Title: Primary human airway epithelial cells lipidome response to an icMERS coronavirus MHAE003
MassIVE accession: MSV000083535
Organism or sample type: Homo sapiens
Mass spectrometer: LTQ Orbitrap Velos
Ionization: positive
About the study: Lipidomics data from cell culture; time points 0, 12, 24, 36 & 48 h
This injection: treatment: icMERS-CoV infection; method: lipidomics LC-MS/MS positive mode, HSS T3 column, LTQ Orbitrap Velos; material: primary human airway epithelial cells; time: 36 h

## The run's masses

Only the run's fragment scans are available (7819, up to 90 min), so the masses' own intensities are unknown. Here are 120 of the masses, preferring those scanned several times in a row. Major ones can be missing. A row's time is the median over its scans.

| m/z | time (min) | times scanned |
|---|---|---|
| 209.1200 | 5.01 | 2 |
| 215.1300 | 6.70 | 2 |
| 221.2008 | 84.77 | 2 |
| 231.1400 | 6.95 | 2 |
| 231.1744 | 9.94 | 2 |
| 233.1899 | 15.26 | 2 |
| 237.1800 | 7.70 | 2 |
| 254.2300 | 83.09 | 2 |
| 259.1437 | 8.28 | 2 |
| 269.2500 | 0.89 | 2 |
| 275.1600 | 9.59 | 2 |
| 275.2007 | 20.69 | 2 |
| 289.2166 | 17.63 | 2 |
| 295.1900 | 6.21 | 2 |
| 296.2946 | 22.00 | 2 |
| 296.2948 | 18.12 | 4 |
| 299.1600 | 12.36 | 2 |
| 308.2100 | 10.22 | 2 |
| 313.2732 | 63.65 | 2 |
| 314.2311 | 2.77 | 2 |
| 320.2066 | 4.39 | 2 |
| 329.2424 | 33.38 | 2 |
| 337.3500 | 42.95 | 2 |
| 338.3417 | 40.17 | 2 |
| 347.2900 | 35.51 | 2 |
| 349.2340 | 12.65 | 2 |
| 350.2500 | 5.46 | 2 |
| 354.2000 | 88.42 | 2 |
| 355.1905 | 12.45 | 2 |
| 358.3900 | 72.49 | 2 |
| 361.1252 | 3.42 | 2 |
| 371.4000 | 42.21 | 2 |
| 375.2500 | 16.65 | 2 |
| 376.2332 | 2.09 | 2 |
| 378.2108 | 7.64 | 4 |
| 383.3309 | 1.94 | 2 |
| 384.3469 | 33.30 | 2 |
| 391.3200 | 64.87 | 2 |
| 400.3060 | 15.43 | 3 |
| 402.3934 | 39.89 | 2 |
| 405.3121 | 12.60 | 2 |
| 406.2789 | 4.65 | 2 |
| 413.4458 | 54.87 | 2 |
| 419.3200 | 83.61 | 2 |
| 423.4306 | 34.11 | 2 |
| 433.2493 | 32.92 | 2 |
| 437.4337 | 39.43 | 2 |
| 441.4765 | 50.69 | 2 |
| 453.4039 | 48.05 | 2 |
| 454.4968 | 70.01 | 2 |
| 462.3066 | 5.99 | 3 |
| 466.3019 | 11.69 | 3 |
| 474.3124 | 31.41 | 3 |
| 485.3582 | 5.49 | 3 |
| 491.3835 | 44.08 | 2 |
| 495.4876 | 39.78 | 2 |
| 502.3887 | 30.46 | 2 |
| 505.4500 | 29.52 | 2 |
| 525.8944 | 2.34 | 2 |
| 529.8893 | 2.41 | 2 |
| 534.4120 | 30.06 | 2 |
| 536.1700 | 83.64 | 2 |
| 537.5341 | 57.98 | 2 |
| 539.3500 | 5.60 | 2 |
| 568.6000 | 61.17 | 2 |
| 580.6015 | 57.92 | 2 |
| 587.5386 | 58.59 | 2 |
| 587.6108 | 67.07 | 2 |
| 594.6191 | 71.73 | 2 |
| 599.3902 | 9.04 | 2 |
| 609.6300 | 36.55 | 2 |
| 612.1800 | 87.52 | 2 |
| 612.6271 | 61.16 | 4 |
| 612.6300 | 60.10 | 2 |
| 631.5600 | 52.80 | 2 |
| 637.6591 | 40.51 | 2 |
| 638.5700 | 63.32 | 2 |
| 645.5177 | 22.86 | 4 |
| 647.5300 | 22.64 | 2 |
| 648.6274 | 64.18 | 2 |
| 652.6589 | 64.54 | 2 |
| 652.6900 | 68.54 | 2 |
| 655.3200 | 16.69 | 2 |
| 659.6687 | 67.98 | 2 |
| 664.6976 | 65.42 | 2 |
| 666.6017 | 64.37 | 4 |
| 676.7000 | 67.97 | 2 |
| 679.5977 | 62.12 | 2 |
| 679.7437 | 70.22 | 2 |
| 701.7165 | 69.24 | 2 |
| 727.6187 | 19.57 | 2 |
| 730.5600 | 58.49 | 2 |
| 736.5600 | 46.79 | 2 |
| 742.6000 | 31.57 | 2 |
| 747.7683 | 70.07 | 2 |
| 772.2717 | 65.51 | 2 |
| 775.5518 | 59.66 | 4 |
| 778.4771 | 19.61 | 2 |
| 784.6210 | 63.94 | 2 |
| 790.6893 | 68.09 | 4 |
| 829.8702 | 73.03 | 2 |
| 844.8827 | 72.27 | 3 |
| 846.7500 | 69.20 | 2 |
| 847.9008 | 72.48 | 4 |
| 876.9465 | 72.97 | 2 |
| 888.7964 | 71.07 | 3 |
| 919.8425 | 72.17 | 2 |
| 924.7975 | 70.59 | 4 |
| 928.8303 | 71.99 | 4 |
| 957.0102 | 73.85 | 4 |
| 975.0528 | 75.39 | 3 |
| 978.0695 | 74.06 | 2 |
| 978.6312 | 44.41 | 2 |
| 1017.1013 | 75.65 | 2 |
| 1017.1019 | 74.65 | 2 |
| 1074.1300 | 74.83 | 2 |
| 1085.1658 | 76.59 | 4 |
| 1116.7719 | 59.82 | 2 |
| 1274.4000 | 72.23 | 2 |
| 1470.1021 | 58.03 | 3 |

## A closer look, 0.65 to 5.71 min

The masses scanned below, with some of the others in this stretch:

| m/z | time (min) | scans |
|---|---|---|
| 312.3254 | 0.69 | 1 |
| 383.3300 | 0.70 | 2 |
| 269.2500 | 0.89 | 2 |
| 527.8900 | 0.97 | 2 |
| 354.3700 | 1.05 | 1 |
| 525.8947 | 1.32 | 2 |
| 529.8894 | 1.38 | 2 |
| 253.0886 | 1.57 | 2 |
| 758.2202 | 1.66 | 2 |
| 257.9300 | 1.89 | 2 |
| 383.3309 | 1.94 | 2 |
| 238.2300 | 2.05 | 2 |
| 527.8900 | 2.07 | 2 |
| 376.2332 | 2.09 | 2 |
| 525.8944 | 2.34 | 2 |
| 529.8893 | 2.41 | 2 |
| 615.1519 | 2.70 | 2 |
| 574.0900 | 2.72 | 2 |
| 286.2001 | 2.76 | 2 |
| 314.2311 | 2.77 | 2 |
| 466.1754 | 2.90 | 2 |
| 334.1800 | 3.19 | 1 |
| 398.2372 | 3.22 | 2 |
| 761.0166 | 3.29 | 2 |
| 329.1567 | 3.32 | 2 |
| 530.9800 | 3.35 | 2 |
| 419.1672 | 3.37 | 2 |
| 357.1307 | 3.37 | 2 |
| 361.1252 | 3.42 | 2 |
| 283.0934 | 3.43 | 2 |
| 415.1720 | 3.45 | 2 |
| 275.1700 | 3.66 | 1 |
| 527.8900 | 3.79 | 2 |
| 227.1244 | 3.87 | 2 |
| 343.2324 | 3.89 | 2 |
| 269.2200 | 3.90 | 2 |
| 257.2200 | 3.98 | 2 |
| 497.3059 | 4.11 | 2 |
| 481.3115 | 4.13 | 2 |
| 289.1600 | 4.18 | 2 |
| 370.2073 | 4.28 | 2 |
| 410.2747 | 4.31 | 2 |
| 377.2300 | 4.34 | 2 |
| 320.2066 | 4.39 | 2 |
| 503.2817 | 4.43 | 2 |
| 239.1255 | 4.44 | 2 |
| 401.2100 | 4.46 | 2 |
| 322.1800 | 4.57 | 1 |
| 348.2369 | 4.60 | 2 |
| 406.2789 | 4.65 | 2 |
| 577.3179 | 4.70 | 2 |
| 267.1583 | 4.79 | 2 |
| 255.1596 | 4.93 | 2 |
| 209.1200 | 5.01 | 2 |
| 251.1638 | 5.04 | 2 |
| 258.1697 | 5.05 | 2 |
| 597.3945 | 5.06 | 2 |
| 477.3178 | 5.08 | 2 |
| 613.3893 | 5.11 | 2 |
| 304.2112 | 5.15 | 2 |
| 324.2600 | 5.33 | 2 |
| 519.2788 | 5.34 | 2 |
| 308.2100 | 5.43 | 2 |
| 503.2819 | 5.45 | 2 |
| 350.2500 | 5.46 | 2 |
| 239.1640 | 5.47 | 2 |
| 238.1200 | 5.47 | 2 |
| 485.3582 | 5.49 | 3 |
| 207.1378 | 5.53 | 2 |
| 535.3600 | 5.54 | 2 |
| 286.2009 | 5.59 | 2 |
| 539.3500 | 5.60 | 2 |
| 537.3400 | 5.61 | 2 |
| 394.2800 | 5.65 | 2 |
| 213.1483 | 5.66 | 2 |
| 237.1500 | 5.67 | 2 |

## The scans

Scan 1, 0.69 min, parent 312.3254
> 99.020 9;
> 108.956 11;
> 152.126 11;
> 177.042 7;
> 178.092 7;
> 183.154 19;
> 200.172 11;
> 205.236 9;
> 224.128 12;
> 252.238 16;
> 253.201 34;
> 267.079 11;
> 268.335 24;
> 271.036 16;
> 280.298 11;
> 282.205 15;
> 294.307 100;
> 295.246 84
Precursor loses CH4O to 280.298. Ion formula probably C20H42NO+. This scan alone may not settle the call. Some main peaks are unassigned, so the spectrum may be mixed.

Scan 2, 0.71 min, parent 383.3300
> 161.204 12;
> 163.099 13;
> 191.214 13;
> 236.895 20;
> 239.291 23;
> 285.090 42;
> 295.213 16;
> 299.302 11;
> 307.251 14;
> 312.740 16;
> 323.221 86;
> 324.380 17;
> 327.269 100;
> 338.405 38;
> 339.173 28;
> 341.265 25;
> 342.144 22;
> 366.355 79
Precursor loses C4H8 to 327.269. Ion formula probably C27H43O+. Some main peaks are unassigned, so the spectrum may be mixed.

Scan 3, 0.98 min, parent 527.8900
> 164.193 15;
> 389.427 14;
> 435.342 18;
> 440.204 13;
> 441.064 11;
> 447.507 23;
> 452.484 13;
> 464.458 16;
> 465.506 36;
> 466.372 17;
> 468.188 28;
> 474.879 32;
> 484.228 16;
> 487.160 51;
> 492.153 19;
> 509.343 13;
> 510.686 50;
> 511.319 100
Likely inorganic or metal-containing ion. This scan alone may not settle the call.

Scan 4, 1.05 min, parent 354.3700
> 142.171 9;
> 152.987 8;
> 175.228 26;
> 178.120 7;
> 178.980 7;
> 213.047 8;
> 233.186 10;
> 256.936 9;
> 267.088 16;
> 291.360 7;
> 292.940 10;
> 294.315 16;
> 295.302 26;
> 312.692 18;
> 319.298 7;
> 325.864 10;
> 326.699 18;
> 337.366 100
Likely siloxane background ion. This scan alone may not settle the call.

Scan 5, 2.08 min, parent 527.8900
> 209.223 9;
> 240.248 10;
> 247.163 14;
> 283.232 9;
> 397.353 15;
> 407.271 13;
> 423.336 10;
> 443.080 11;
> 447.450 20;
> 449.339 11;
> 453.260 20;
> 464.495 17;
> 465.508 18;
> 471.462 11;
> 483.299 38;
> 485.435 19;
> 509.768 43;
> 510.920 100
Likely inorganic or metal-containing ion. This scan alone may not settle the call.

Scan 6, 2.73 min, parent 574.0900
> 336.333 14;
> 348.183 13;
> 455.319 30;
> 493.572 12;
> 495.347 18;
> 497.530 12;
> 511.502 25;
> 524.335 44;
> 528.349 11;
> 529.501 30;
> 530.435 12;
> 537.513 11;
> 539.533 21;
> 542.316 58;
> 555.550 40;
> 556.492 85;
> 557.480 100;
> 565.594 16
The ion is C16H26N5O14P2+. This scan alone may not settle the call. Some main peaks are unassigned, so the spectrum may be mixed.

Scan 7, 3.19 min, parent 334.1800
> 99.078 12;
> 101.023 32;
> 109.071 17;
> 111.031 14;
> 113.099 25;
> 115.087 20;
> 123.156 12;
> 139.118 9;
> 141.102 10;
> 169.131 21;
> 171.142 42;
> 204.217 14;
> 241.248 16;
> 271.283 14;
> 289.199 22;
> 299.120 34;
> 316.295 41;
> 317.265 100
By mass alone: 115.087 C5H11N2O+, 101.023 C4H5O3+.

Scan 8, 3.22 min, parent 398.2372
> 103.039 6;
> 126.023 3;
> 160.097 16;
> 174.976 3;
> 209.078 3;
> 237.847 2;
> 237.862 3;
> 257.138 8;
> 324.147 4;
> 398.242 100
Ion formula probably C17H36NO9+. Another ion of the same compound would help confirm this.

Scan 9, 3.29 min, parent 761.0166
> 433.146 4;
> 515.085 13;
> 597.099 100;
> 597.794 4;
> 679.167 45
Likely salt cluster ion: C18H27O18Na10+. This scan alone may not settle the call.

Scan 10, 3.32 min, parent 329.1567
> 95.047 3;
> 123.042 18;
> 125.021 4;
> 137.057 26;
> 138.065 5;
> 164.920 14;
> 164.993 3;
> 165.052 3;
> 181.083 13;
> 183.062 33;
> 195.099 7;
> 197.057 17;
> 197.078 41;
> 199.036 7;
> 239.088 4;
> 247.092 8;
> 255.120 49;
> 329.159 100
C14H26NaO7+; most likely C14H26O7 as [M+Na]+. No structure assigned.

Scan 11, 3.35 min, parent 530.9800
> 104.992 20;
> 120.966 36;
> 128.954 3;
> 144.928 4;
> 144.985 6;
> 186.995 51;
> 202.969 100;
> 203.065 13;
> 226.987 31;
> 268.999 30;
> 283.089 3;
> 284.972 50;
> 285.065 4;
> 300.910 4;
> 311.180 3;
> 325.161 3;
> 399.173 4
Likely inorganic or metal-containing ion.

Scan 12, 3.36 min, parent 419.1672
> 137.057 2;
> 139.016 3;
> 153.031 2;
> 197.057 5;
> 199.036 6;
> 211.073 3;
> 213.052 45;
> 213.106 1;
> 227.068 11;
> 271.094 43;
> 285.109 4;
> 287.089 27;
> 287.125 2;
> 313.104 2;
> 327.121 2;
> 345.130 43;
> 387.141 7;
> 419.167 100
Precursor loses CH4O to 387.141. Formula candidates: C20H28NaO8+, score 0.18.

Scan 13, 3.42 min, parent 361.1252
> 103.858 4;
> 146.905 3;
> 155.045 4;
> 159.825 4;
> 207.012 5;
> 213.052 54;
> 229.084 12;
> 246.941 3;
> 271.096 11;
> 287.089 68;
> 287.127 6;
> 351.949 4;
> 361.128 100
Precursor loses C5H8O4 to 229.084. Formula candidates: C14H26KO8+, score 0.10.

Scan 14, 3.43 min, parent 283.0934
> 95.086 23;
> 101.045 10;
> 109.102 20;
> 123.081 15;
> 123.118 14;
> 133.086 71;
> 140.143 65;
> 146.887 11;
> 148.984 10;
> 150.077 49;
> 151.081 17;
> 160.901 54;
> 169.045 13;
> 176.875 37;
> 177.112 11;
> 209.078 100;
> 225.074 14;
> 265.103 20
By mass alone: 123.118 C9H15+, 109.102 C8H13+, 95.086 C7H11+.

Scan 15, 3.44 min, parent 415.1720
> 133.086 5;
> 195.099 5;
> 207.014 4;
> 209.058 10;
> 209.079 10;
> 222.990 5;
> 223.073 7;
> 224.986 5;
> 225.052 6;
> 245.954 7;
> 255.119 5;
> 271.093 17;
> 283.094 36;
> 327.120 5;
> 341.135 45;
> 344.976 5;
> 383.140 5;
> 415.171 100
By mass alone: 133.086 C6H13O3+.

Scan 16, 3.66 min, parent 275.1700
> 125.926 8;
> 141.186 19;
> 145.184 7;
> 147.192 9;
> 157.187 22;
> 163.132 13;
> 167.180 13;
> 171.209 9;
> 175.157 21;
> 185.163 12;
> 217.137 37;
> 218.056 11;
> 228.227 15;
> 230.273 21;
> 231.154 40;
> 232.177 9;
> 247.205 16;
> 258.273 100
By mass alone: 167.180 C12H23+.

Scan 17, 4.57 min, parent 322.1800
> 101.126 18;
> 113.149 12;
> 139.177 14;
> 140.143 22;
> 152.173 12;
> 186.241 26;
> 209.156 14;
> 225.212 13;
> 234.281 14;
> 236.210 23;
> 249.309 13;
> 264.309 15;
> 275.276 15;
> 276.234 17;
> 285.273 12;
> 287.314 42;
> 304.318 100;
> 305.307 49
By mass alone: 140.143 C9H18N+.

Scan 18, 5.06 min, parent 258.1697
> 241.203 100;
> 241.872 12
The ion is C13H24NO4+. This scan alone may not settle the call. Some main peaks are unassigned, so the spectrum may be mixed.

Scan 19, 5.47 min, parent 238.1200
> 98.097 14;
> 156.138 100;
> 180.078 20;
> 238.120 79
By mass alone: 98.097 C6H12N+. Formula candidates: C9H21NO4P+, score 0.21.

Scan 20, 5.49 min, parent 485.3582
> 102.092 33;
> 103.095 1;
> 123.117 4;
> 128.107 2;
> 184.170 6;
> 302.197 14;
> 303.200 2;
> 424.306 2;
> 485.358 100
Likely CC1(C)CC(OC(=O)CCC(=O)OC2CC(C)(C)N(CCO)C(C)(C)C2)CC(C)(C)N1CCO (C26H48N2O6, [M+H]+).
Candidates for C26H48N2O6 [M+H]+, with the chance of each:
- 0.71 CC1(C)CC(OC(=O)CCC(=O)OC2CC(C)(C)N(CCO)C(C)(C)C2)CC(C)(C)N1CCO
- 0.04 CCON1C(C)(C)CC(OC(=O)CCC(=O)OC2CC(C)(C)N(OCC)C(C)(C)C2)CC1(C)C
- 0.25 other

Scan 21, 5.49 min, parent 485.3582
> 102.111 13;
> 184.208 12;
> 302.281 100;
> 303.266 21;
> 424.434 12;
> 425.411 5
[M+H]+ of C26H48N2O6; best candidate, uncertain: CC1(C)CC(OC(=O)CCC(=O)OC2CC(C)(C)N(CCO)C(C)(C)C2)CC(C)(C)N1CCO. This scan alone may not settle the call.
Candidates for C26H48N2O6 [M+H]+, with the chance of each:
- 0.67 CC1(C)CC(OC(=O)CCC(=O)OC2CC(C)(C)N(CCO)C(C)(C)C2)CC(C)(C)N1CCO
- 0.04 CCON1C(C)(C)CC(OC(=O)CCC(=O)OC2CC(C)(C)N(OCC)C(C)(C)C2)CC1(C)C
- 0.29 other

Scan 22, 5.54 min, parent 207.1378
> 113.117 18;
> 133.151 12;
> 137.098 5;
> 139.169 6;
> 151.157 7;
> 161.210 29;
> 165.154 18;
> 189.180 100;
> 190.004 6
The ion is C13H19O2+. This scan alone may not settle the call. Some main peaks are unassigned, so the spectrum may be mixed.

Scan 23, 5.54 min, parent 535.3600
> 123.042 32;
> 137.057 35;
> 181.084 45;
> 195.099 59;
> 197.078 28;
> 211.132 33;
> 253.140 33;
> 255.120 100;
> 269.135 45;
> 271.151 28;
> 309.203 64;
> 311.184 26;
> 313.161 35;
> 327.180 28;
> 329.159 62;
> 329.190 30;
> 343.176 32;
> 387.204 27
Formula candidates: C29H52NaO7+, score 0.14.

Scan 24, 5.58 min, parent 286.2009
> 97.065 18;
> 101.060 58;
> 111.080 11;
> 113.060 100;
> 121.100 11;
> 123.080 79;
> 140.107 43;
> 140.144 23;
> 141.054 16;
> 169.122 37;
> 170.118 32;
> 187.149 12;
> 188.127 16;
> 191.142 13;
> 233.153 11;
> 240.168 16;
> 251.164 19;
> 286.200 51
Precursor loses H2O + NH3 to 251.164, C6H10O4 to 140.144. Ion formula probably C15H28NO4+. This scan alone may not settle the call.

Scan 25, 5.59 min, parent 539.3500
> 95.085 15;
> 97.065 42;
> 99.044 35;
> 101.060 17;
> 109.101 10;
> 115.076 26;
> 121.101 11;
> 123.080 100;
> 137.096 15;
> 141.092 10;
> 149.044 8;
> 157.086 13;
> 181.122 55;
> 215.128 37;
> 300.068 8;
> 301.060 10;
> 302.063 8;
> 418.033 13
Ion formula probably C28H52NaO8+. This scan alone may not settle the call.

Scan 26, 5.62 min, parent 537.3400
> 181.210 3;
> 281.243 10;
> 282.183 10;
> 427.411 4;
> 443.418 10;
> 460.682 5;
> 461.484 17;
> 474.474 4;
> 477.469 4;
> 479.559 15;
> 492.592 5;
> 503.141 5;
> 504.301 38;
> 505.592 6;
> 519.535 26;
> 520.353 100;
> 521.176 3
Likely siloxane background ion. This scan alone may not settle the call.

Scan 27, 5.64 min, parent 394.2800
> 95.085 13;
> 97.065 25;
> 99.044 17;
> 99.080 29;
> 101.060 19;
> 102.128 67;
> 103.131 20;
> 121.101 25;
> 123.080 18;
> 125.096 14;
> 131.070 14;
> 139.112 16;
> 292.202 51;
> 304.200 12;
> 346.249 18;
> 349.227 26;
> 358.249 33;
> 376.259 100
By mass alone: 121.101 C9H13+, 102.128 C6H16N+, 95.085 C7H11+.

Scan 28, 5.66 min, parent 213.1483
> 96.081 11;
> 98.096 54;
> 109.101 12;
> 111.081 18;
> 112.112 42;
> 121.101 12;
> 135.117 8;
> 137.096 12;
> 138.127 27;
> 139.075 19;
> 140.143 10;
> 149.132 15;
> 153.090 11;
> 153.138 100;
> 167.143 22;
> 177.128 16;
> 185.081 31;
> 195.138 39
Precursor loses H2O to 195.138, 2 H2O to 177.128, CH2O2 to 167.143, CH2O2 + H2O to 149.132. C12H21O3+; most likely C12H20O3 as [M+H]+. No structure assigned.

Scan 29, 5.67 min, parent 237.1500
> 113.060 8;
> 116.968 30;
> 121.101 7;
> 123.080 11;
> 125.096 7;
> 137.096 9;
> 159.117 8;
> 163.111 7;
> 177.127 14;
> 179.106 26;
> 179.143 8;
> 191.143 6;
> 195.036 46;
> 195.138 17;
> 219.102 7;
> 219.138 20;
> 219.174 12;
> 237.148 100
Ion formula probably C14H21O3+.

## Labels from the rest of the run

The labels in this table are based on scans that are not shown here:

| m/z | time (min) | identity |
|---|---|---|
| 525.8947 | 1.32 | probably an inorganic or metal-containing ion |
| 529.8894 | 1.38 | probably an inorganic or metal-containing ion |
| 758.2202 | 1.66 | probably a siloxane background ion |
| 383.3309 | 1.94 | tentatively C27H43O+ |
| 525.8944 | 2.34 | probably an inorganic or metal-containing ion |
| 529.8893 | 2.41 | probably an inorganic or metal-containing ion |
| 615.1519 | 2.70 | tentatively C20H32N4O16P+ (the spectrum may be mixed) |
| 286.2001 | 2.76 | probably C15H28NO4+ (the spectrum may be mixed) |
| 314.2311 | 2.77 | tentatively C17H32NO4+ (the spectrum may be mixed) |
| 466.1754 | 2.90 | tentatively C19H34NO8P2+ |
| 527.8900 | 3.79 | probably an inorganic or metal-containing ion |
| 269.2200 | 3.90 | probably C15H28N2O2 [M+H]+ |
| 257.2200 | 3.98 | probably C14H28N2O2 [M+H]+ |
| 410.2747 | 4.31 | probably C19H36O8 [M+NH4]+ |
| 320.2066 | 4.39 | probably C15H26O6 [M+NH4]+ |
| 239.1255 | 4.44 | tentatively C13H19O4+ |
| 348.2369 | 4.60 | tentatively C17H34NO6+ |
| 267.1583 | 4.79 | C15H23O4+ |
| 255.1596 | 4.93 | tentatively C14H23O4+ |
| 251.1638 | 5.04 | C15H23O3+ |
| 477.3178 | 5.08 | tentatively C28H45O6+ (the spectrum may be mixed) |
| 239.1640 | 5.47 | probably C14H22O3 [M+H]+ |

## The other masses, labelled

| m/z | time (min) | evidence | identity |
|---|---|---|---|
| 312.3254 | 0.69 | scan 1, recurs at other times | tentatively C20H42NO+ (the spectrum may be mixed) (perhaps background, or a peak's tail) |
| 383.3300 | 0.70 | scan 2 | tentatively C27H43O+ (the spectrum may be mixed) |
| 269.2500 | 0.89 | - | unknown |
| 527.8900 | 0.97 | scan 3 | probably an inorganic or metal-containing ion |
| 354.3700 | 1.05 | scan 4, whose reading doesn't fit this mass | unknown |
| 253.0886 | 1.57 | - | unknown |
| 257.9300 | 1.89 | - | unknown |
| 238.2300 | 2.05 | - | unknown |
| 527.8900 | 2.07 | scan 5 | probably an inorganic or metal-containing ion |
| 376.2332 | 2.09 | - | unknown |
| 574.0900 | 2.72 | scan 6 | probably C16H26N5O14P2+ (the spectrum may be mixed) |
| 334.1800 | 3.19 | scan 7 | unknown |
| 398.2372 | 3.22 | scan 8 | tentatively C17H36NO9+ |
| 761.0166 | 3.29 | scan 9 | probably a salt cluster ion |
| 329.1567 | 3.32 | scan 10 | probably C14H26O7 [M+Na]+ |
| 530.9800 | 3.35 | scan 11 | probably an inorganic or metal-containing ion |
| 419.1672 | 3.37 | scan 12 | unknown |
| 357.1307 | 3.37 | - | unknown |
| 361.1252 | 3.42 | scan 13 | unknown |
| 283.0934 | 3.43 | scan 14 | unknown |
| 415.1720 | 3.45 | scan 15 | unknown |
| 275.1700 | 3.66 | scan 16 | unknown |
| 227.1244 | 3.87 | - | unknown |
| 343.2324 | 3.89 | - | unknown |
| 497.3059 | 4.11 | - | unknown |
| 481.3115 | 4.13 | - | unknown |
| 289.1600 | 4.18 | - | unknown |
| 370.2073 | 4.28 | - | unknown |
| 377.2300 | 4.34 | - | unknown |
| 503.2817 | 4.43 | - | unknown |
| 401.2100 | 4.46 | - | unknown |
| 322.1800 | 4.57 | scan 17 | unknown |
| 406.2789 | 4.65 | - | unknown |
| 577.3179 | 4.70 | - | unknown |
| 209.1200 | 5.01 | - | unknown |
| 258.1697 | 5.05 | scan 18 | probably C13H24NO4+ (the spectrum may be mixed) |
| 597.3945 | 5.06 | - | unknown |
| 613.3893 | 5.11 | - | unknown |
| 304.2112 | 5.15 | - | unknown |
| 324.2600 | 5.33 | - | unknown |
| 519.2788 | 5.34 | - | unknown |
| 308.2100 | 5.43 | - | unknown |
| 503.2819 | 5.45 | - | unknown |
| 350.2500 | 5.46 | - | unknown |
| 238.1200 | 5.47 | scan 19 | unknown |
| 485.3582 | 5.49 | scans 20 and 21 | likely CC1(C)CC(OC(=O)CCC(=O)OC2CC(C)(C)N(CCO)C(C)(C)C2)CC(C)(C)N1CCO, C26H48N2O6 [M+H]+, usually a lab contaminant |
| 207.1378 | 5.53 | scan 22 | probably C13H19O2+ (the spectrum may be mixed) |
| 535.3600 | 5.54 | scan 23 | unknown |
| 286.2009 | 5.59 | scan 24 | tentatively C15H28NO4+ |
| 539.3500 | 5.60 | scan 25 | tentatively C28H52NaO8+ |
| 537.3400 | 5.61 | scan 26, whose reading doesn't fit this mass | unknown |
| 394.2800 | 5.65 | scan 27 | unknown |
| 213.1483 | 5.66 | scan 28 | probably C12H20O3 [M+H]+ |
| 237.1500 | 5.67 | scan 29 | tentatively C14H21O3+ |